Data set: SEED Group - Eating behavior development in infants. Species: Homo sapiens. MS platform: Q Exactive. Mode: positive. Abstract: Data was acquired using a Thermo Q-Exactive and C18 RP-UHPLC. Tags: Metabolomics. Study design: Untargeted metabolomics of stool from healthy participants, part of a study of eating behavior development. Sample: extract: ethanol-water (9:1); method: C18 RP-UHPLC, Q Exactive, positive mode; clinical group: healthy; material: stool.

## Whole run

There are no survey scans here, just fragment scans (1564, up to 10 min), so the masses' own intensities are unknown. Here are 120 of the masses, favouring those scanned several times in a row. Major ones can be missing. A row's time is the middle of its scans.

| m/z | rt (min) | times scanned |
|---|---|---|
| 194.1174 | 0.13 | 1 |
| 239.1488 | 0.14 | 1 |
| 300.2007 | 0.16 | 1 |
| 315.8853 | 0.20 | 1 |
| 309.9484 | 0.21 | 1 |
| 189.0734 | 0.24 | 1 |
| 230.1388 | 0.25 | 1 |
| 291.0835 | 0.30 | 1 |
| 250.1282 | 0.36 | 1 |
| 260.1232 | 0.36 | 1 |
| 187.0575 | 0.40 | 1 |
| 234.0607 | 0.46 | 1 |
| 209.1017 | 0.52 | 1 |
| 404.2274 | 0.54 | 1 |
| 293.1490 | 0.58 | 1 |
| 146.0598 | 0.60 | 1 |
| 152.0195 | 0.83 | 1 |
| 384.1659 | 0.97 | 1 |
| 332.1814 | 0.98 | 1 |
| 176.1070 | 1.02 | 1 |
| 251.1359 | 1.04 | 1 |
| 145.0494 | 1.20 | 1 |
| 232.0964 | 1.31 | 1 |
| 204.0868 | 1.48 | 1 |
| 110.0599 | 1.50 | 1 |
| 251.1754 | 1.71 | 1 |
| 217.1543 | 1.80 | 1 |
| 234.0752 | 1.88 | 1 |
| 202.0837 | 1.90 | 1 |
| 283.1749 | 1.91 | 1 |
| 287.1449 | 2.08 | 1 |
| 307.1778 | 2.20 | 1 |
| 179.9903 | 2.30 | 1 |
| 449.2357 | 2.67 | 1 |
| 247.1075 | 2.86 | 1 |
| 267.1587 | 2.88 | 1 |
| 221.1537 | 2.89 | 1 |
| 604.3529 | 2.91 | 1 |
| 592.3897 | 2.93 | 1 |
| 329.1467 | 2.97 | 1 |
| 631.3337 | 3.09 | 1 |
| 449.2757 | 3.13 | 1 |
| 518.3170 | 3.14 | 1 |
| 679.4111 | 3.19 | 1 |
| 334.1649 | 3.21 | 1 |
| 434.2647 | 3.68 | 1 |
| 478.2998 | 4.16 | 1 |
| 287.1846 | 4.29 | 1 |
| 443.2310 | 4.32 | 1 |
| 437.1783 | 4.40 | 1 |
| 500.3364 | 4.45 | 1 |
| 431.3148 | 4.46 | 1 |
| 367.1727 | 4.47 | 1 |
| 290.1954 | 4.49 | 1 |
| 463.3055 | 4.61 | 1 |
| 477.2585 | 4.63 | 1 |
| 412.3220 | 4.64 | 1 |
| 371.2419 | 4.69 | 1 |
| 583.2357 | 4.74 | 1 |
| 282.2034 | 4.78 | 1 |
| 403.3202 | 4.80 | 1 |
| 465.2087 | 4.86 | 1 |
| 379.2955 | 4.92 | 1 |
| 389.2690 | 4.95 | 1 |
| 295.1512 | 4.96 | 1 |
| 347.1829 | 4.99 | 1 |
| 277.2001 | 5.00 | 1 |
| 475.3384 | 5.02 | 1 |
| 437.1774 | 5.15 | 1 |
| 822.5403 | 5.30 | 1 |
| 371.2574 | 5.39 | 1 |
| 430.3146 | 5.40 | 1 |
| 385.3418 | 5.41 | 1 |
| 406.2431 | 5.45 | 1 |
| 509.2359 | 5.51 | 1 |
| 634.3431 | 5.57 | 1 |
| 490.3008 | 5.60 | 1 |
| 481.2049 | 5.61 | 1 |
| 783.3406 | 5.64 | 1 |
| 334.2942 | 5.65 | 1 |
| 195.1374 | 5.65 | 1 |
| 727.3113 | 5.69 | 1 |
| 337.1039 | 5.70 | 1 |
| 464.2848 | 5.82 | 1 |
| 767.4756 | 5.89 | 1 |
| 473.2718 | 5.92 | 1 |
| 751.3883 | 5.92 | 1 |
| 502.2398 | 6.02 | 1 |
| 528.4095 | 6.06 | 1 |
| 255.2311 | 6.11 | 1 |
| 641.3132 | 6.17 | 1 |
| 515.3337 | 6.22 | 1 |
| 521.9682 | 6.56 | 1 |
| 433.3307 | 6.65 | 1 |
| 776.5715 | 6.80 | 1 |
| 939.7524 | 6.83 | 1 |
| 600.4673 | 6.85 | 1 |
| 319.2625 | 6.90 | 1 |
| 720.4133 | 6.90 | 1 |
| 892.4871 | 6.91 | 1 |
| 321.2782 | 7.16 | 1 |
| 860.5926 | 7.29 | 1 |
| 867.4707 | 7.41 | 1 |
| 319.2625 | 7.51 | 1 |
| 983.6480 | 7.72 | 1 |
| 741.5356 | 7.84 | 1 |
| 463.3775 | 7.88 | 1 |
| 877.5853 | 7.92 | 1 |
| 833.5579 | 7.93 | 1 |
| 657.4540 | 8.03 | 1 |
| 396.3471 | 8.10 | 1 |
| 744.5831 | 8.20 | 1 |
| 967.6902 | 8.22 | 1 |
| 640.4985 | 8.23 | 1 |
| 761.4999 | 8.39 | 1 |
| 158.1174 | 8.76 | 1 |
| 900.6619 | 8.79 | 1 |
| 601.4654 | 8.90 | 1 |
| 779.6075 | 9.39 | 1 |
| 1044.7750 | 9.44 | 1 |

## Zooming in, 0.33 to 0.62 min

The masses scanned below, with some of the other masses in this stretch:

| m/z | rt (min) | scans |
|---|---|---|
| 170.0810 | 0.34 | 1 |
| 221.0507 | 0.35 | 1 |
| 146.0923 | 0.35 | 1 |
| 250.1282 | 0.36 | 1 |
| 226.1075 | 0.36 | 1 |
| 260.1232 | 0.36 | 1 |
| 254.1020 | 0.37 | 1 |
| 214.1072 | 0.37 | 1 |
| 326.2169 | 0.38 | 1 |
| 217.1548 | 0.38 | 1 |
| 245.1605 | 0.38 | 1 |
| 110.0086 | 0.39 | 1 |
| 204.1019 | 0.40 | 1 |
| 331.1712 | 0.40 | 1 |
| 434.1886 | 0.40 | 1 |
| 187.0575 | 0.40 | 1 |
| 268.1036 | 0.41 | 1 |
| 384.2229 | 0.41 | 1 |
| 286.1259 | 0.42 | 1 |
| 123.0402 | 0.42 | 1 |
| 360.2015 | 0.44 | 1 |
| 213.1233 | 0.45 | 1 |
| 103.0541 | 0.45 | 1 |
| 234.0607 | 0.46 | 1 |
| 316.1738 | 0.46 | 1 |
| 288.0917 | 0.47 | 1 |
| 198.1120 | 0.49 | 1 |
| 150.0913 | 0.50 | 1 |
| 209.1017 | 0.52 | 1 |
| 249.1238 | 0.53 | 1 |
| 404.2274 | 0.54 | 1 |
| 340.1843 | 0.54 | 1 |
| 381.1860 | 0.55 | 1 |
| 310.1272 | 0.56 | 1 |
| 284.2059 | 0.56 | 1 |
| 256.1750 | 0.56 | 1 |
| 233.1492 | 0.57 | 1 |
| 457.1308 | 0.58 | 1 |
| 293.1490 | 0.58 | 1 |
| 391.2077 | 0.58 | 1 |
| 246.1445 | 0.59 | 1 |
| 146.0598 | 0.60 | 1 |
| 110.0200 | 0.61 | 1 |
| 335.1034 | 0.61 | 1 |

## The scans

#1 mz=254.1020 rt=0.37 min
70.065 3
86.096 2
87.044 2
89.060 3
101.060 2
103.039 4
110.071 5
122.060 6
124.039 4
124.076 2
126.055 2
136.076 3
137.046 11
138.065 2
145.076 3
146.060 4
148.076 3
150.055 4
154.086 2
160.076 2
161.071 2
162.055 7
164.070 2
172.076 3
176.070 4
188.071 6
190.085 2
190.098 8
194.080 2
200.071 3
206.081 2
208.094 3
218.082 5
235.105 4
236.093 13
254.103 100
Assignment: Ion C12H16NO5+, likely [M+H]+ of C12H15NO5; structure open. (p = 0.72).
Assigned peaks: 254.103 = precursor; 236.093 = C12H14NO4+; 218.082 = C12H12NO3+; 206.081 = C11H12NO3+; 200.071 = C12H10NO2+; 190.085 = C11H12NO2+; 188.071 = C11H10NO2+; 176.070 = C10H10NO2+; 172.076 = C11H10NO+; 164.070 = C9H10NO2+; 162.055 = C9H8NO2+; 160.076 = C10H10NO+; 154.086 = C8H12NO2+; 150.055 = C8H8NO2+; 148.076 = C9H10NO+; 146.060 = C9H8NO+; 136.076 = C8H10NO+; 126.055 = C6H8NO2+; 124.076 = C7H10NO+; 124.039 = C6H6NO2+; 122.060 = C7H8NO+; 103.039 = C4H7O3+; 101.060 = C5H9O2+; 89.060 = C4H9O2+; 87.044 = C4H7O2+; 86.096 = C5H12N+; 70.065 = C4H8N+
Possible structures for C12H15NO5 [M+H]+ (probability): O=Cc1ccc2n1CC1(CC(O)C(CO)O1)OC2 (7%); C=CC1=CC(C2CC(O)C(CO)O2)C(=O)NC1=O (3%); none of these (90%)

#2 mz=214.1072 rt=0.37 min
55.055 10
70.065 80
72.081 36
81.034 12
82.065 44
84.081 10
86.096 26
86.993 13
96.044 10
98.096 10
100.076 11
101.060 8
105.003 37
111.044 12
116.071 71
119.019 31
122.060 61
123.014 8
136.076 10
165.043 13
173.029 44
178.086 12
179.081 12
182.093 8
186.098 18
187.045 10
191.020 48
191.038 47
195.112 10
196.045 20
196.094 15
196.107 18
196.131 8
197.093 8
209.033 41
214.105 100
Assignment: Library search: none. Tentative formulas, best first: C10H16NO4+, score 0.65. If right, neutral C10H15NO4, [M+H]+. Under C10H16NO4+: assigned product ions: 178.086 C10H12NO2+, 136.076 C8H10NO+, 122.060 C7H8NO+, 116.071 C5H10NO2+, 111.044 C6H7O2+, 101.060 C5H9O2+, 100.076 C5H10NO+, 98.096 C6H12N+, 96.044 C5H6NO+, 86.096 C5H12N+, 84.081 C5H10N+, 82.065 C5H8N+, 81.034 C5H5O+, 72.081 C4H10N+, 70.065 C4H8N+, 55.055 C4H7+. Neutral losses: 2 H2O to 178.086, C5H8O4 to 82.065.

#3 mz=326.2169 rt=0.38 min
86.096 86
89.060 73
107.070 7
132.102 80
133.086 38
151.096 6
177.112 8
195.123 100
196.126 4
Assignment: Ion formula probably C14H32NO7+. This ion alone may not settle the call. (p = 0.72).
Assigned peaks: 195.123 = C8H19O5+; 177.112 = C8H17O4+; 151.096 = C6H15O4+; 132.102 = C6H14NO2+; 107.070 = C4H11O3+; 89.060 = C4H9O2+; 86.096 = C5H12N+

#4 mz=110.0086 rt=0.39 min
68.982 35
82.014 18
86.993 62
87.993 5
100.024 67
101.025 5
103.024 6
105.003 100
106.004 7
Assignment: Reads as magnesium adduct ion (MgC3H4NO2+). (p = 0.96)

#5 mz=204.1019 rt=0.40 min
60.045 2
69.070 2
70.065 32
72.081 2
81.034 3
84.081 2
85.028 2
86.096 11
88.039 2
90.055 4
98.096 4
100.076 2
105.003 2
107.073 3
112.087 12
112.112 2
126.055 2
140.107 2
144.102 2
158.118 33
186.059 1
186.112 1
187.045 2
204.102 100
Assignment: Ion formula probably C12H14NO2+.

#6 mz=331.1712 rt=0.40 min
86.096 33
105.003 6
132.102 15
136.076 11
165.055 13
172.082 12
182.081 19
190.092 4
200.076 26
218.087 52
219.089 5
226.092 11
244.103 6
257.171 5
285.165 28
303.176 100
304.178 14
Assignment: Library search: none. No confident formula. Neutral losses: CO to 303.176, CH2O2 to 285.165. By mass alone: 86.096 C5H12N+.

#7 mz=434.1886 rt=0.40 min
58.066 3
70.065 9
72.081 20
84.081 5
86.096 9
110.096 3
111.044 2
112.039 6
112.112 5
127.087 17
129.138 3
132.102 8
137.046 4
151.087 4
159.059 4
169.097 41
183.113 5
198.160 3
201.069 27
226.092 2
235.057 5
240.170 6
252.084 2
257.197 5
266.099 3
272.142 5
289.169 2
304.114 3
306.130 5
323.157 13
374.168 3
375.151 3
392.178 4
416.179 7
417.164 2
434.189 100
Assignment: Ion C17H32N5O4S2+, likely [M+H]+ of C17H31N5O4S2; structure open. (p = 0.87). Class: Carboxylic acids and derivatives.
Assigned peaks: 434.189 = precursor; 417.164 = C17H29N4O4S2+; 416.179 = C17H30N5O3S2+; 392.178 = C15H30N5O3S2+; 375.151 = C15H27N4O3S2+; 374.168 = C15H28N5O2S2+; 323.157 = C12H27N4O2S2+; 306.130 = C12H24N3O2S2+; 304.114 = C12H22N3O2S2+; 289.169 = C12H25N4O2S+; 272.142 = C12H22N3O2S+; 266.099 = C9H20N3O2S2+; 257.197 = C12H25N4O2+; 240.170 = C12H22N3O2+; 198.160 = C10H20N3O+; 183.113 = C9H15N2O2+; 169.097 = C8H13N2O2+; 159.059 = C6H11N2OS+; 151.087 = C8H11N2O+; 132.102 = C6H14NO2+; 129.138 = C7H17N2+; 127.087 = C6H11N2O+; 112.112 = C7H14N+; 112.039 = C5H6NO2+; 111.044 = C6H7O2+; 110.096 = C7H12N+; 86.096 = C5H12N+; 84.081 = C5H10N+; 72.081 = C4H10N+; 70.065 = C4H8N+; 58.066 = C3H8N+

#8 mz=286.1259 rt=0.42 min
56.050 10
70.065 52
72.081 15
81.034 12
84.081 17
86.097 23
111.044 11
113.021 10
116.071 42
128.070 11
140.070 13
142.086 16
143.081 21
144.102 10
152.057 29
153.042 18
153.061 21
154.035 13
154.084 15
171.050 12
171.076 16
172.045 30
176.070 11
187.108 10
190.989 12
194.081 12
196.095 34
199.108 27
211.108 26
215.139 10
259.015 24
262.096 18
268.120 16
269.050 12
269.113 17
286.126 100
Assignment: Ion C11H21NNaO6+, likely [M+Na]+ of C11H21NO6; structure open. (p = 0.92). Class: Carboxylic acids and derivatives. This ion alone may not settle the call.
Assigned peaks: 286.126 = precursor; 196.095 = C8H15NNaO3+; 194.081 = C10H12NO3+; 176.070 = C10H10NO2+; 154.084 = C6H13NNaO2+; 154.035 = C3H8NO6+; 153.042 = C7H7NO3+•; 144.102 = C7H14NO2+; 142.086 = C7H12NO2+; 140.070 = C7H10NO2+; 128.070 = C6H10NO2+; 116.071 = C5H10NO2+; 113.021 = C3H6NaO3+; 111.044 = C6H7O2+; 86.097 = C5H12N+; 84.081 = C5H10N+; 81.034 = C5H5O+; 72.081 = C4H10N+; 70.065 = C4H8N+; 56.050 = C3H6N+

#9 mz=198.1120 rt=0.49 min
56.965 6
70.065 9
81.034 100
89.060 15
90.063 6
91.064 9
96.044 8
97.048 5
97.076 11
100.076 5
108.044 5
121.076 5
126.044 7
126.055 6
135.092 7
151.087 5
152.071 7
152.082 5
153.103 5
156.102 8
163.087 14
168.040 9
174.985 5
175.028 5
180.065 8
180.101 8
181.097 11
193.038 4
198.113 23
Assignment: Composition C10H16NO3+; not identified further. (p = 0.99).
Assigned peaks: 198.113 = precursor; 180.101 = C10H14NO2+; 156.102 = C8H14NO2+; 152.071 = C8H10NO2+; 126.055 = C6H8NO2+; 108.044 = C6H6NO+; 100.076 = C5H10NO+; 96.044 = C5H6NO+; 89.060 = C4H9O2+; 81.034 = C5H5O+; 70.065 = C4H8N+

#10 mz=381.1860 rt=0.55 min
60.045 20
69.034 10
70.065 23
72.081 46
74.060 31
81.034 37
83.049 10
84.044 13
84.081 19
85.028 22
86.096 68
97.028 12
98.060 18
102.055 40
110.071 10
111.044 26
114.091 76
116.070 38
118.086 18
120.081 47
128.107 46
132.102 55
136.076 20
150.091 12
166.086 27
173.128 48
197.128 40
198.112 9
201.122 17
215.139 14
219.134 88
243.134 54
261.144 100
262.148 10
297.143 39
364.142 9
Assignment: Ion C15H29N2O9+, likely [M+H]+ of C15H28N2O9; structure open. (p = 0.92).
Assigned peaks: 297.143 = C14H21N2O5+; 261.144 = C11H21N2O5+; 243.134 = C11H19N2O4+; 219.134 = C9H19N2O4+; 215.139 = C10H19N2O3+; 201.122 = C9H17N2O3+; 198.112 = C10H16NO3+; 197.128 = C10H17N2O2+; 173.128 = C8H17N2O2+; 166.086 = C9H12NO2+; 150.091 = C9H12NO+; 136.076 = C8H10NO+; 132.102 = C6H14NO2+; 128.107 = C7H14NO+; 120.081 = C8H10N+; 118.086 = C5H12NO2+; 116.070 = C5H10NO2+; 114.091 = C6H12NO+; 111.044 = C6H7O2+; 102.055 = C4H8NO2+; 98.060 = C5H8NO+; 97.028 = C5H5O2+; 86.096 = C5H12N+; 85.028 = C4H5O2+; 84.081 = C5H10N+; 84.044 = C4H6NO+; 83.049 = C5H7O+; 81.034 = C5H5O+; 74.060 = C3H8NO+; 72.081 = C4H10N+; 70.065 = C4H8N+; 69.034 = C4H5O+; 60.045 = C2H6NO+

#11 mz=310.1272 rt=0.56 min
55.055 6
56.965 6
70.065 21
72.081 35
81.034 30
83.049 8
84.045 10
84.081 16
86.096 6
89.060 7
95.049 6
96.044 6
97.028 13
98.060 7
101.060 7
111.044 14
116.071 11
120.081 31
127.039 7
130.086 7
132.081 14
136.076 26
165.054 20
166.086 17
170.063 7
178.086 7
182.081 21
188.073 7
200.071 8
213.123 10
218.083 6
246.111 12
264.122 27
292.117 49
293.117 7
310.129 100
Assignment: Ion C15H20NO6+, likely [M+H]+ of C15H19NO6; structure open. (p = 0.84).
Assigned peaks: 310.129 = precursor; 292.117 = C15H18NO5+; 264.122 = C14H18NO4+; 200.071 = C12H10NO2+; 182.081 = C9H12NO3+; 178.086 = C10H12NO2+; 166.086 = C9H12NO2+; 165.054 = C9H9O3+; 136.076 = C8H10NO+; 132.081 = C9H10N+; 130.086 = C6H12NO2+; 127.039 = C6H7O3+; 120.081 = C8H10N+; 116.071 = C5H10NO2+; 111.044 = C6H7O2+; 101.060 = C5H9O2+; 98.060 = C5H8NO+; 97.028 = C5H5O2+; 96.044 = C5H6NO+; 95.049 = C6H7O+; 89.060 = C4H9O2+; 86.096 = C5H12N+; 84.081 = C5H10N+; 84.045 = C4H6NO+; 83.049 = C5H7O+; 81.034 = C5H5O+; 72.081 = C4H10N+; 70.065 = C4H8N+; 55.055 = C4H7+

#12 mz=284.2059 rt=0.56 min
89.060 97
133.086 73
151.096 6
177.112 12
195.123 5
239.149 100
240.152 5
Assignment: [M+NH4]+ of C12H26O6; best candidate, uncertain: 3,6,9,12,15-Pentaoxaheptadecan-1-ol, CCOCCOCCOCCOCCOCCO. (p = 0.55). Class: Organooxygen compounds.
Assigned peaks: 239.149 = C10H23O6+; 195.123 = C8H19O5+; 151.096 = C6H15O4+; 89.060 = C4H9O2+
Possible structures for C12H26O6 [M+NH4]+ (probability): 3,6,9,12,15-Pentaoxaheptadecan-1-ol, CCOCCOCCOCCOCCOCCO (55%); none of these (45%)

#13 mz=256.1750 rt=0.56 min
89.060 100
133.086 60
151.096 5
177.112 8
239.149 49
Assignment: Likely pentaethylene glycol, OCCOCCOCCOCCOCCO or a close isomer (C10H22O6, [M+NH4]+). (p = 0.75). Class: Organooxygen compounds.
Assigned peaks: 239.149 = C10H23O6+; 177.112 = C8H17O4+; 151.096 = C6H15O4+; 89.060 = C4H9O2+
Possible structures for C10H22O6 [M+NH4]+ (probability): pentaethylene glycol, OCCOCCOCCOCCOCCO (46%); none of these (54%)

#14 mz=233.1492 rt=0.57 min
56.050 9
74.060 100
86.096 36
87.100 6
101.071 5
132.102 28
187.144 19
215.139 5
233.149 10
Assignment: Ion C10H21N2O4+, likely [M+H]+ of C10H20N2O4; structure open. (p = 0.98). Class: Carboxylic acids and derivatives.
Assigned peaks: 233.149 = precursor; 215.139 = C10H19N2O3+; 187.144 = C9H19N2O2+; 132.102 = C6H14NO2+; 101.071 = C4H9N2O+; 86.096 = C5H12N+; 74.060 = C3H8NO+; 56.050 = C3H6N+

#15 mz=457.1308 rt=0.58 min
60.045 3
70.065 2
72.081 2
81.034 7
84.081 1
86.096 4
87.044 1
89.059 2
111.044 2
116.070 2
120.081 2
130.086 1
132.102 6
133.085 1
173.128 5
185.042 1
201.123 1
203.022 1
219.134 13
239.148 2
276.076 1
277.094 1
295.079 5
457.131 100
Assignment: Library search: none. No confident formula. Neutral losses: C6H10O5 to 295.079. By mass alone: 120.081 C8H10N+, 116.070 C5H10NO2+, 89.059 C4H9O2+, 87.044 C4H7O2+, 86.096 C5H12N+, 84.081 C5H10N+, 81.034 C5H5O+, 72.081 C4H10N+, 70.065 C4H8N+, 60.045 C2H6NO+.

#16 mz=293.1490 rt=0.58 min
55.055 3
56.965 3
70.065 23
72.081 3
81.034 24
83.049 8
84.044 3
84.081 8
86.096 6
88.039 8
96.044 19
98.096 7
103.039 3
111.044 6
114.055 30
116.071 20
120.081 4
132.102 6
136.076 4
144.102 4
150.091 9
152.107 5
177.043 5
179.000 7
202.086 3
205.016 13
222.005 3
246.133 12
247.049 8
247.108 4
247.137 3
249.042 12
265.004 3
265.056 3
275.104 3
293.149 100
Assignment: Ion formula probably C15H21N2O4+. (p = 0.67).
Assigned peaks: 293.149 = precursor; 247.108 = C13H15N2O3+; 202.086 = C12H12NO2+; 152.107 = C9H14NO+; 150.091 = C9H12NO+; 144.102 = C7H14NO2+; 136.076 = C8H10NO+; 132.102 = C6H14NO2+; 120.081 = C8H10N+; 116.071 = C5H10NO2+; 114.055 = C5H8NO2+; 111.044 = C6H7O2+; 103.039 = C4H7O3+; 98.096 = C6H12N+; 96.044 = C5H6NO+; 88.039 = C3H6NO2+; 86.096 = C5H12N+; 84.081 = C5H10N+; 84.044 = C4H6NO+; 83.049 = C5H7O+; 81.034 = C5H5O+; 72.081 = C4H10N+; 70.065 = C4H8N+; 55.055 = C4H7+

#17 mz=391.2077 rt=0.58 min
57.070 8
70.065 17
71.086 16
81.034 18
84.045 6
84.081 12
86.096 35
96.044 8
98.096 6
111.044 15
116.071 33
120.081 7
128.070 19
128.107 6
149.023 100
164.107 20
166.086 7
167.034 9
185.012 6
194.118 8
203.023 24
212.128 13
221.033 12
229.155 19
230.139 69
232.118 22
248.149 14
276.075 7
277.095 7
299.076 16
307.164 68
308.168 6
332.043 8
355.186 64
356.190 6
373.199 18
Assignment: Ion C17H31N2O8+, likely [M+H]+ of C17H30N2O8; structure open. (p = 0.87). Class: Carboxylic acids and derivatives. This scan alone may not settle the call.
Assigned peaks: 355.186 = C17H27N2O6+; 307.164 = C16H23N2O4+; 248.149 = C11H22NO5+; 232.118 = C10H18NO5+; 230.139 = C11H20NO4+; 229.155 = C11H21N2O3+; 212.128 = C11H18NO3+; 194.118 = C11H16NO2+; 167.034 = C8H7O4+; 166.086 = C9H12NO2+; 164.107 = C10H14NO+; 149.023 = C8H5O3+; 128.107 = C7H14NO+; 128.070 = C6H10NO2+; 120.081 = C8H10N+; 116.071 = C5H10NO2+; 111.044 = C6H7O2+; 98.096 = C6H12N+; 96.044 = C5H6NO+; 86.096 = C5H12N+; 84.081 = C5H10N+; 84.045 = C4H6NO+; 81.034 = C5H5O+; 71.086 = C5H11+; 70.065 = C4H8N+; 57.070 = C4H9+

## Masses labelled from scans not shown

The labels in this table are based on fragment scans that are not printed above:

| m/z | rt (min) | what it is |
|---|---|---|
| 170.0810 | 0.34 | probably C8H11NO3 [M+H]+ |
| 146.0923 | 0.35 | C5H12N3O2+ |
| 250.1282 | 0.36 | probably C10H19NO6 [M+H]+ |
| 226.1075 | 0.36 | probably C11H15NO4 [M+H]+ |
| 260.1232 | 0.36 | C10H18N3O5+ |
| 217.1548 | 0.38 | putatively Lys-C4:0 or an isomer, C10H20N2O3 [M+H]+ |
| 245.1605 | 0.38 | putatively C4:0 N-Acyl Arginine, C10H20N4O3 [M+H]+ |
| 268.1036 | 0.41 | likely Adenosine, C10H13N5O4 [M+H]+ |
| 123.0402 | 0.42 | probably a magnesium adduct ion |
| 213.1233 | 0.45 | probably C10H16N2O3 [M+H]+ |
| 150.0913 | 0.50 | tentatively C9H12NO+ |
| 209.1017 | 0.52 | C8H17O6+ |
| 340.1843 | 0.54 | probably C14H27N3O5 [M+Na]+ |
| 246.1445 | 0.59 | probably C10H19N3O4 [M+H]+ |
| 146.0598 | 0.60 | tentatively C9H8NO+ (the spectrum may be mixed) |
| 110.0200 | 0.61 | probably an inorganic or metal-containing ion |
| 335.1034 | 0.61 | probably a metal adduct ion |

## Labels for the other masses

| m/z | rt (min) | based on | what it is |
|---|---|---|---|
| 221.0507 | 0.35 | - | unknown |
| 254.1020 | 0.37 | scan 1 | probably C12H15NO5 [M+H]+ |
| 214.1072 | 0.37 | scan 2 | unknown |
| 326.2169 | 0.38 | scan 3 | tentatively C14H32NO7+ |
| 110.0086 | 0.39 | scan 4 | probably a magnesium adduct ion |
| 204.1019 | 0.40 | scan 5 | tentatively C12H14NO2+ |
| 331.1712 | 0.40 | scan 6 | unknown |
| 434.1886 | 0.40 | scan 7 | probably C17H31N5O4S2 [M+H]+ |
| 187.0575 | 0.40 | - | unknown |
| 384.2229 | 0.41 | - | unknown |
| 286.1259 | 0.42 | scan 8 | probably C11H21NO6 [M+Na]+ |
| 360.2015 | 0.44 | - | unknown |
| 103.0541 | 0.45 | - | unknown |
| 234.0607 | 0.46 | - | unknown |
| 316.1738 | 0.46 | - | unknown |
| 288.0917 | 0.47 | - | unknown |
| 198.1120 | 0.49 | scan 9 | C10H16NO3+ |
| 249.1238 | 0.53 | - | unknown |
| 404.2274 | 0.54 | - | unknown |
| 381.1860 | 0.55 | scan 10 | probably C15H28N2O9 [M+H]+ |
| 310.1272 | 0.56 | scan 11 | probably C15H19NO6 [M+H]+ |
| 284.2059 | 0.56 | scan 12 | tentatively 3,6,9,12,15-Pentaoxaheptadecan-1-ol, C12H26O6 [M+NH4]+, usually a lab contaminant |
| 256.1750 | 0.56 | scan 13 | likely pentaethylene glycol or an isomer, C10H22O6 [M+NH4]+, usually a lab contaminant |
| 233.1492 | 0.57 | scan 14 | probably C10H20N2O4 [M+H]+ |
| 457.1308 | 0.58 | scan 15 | unknown |
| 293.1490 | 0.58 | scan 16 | tentatively C15H21N2O4+ |
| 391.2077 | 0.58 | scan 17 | probably C17H30N2O8 [M+H]+ |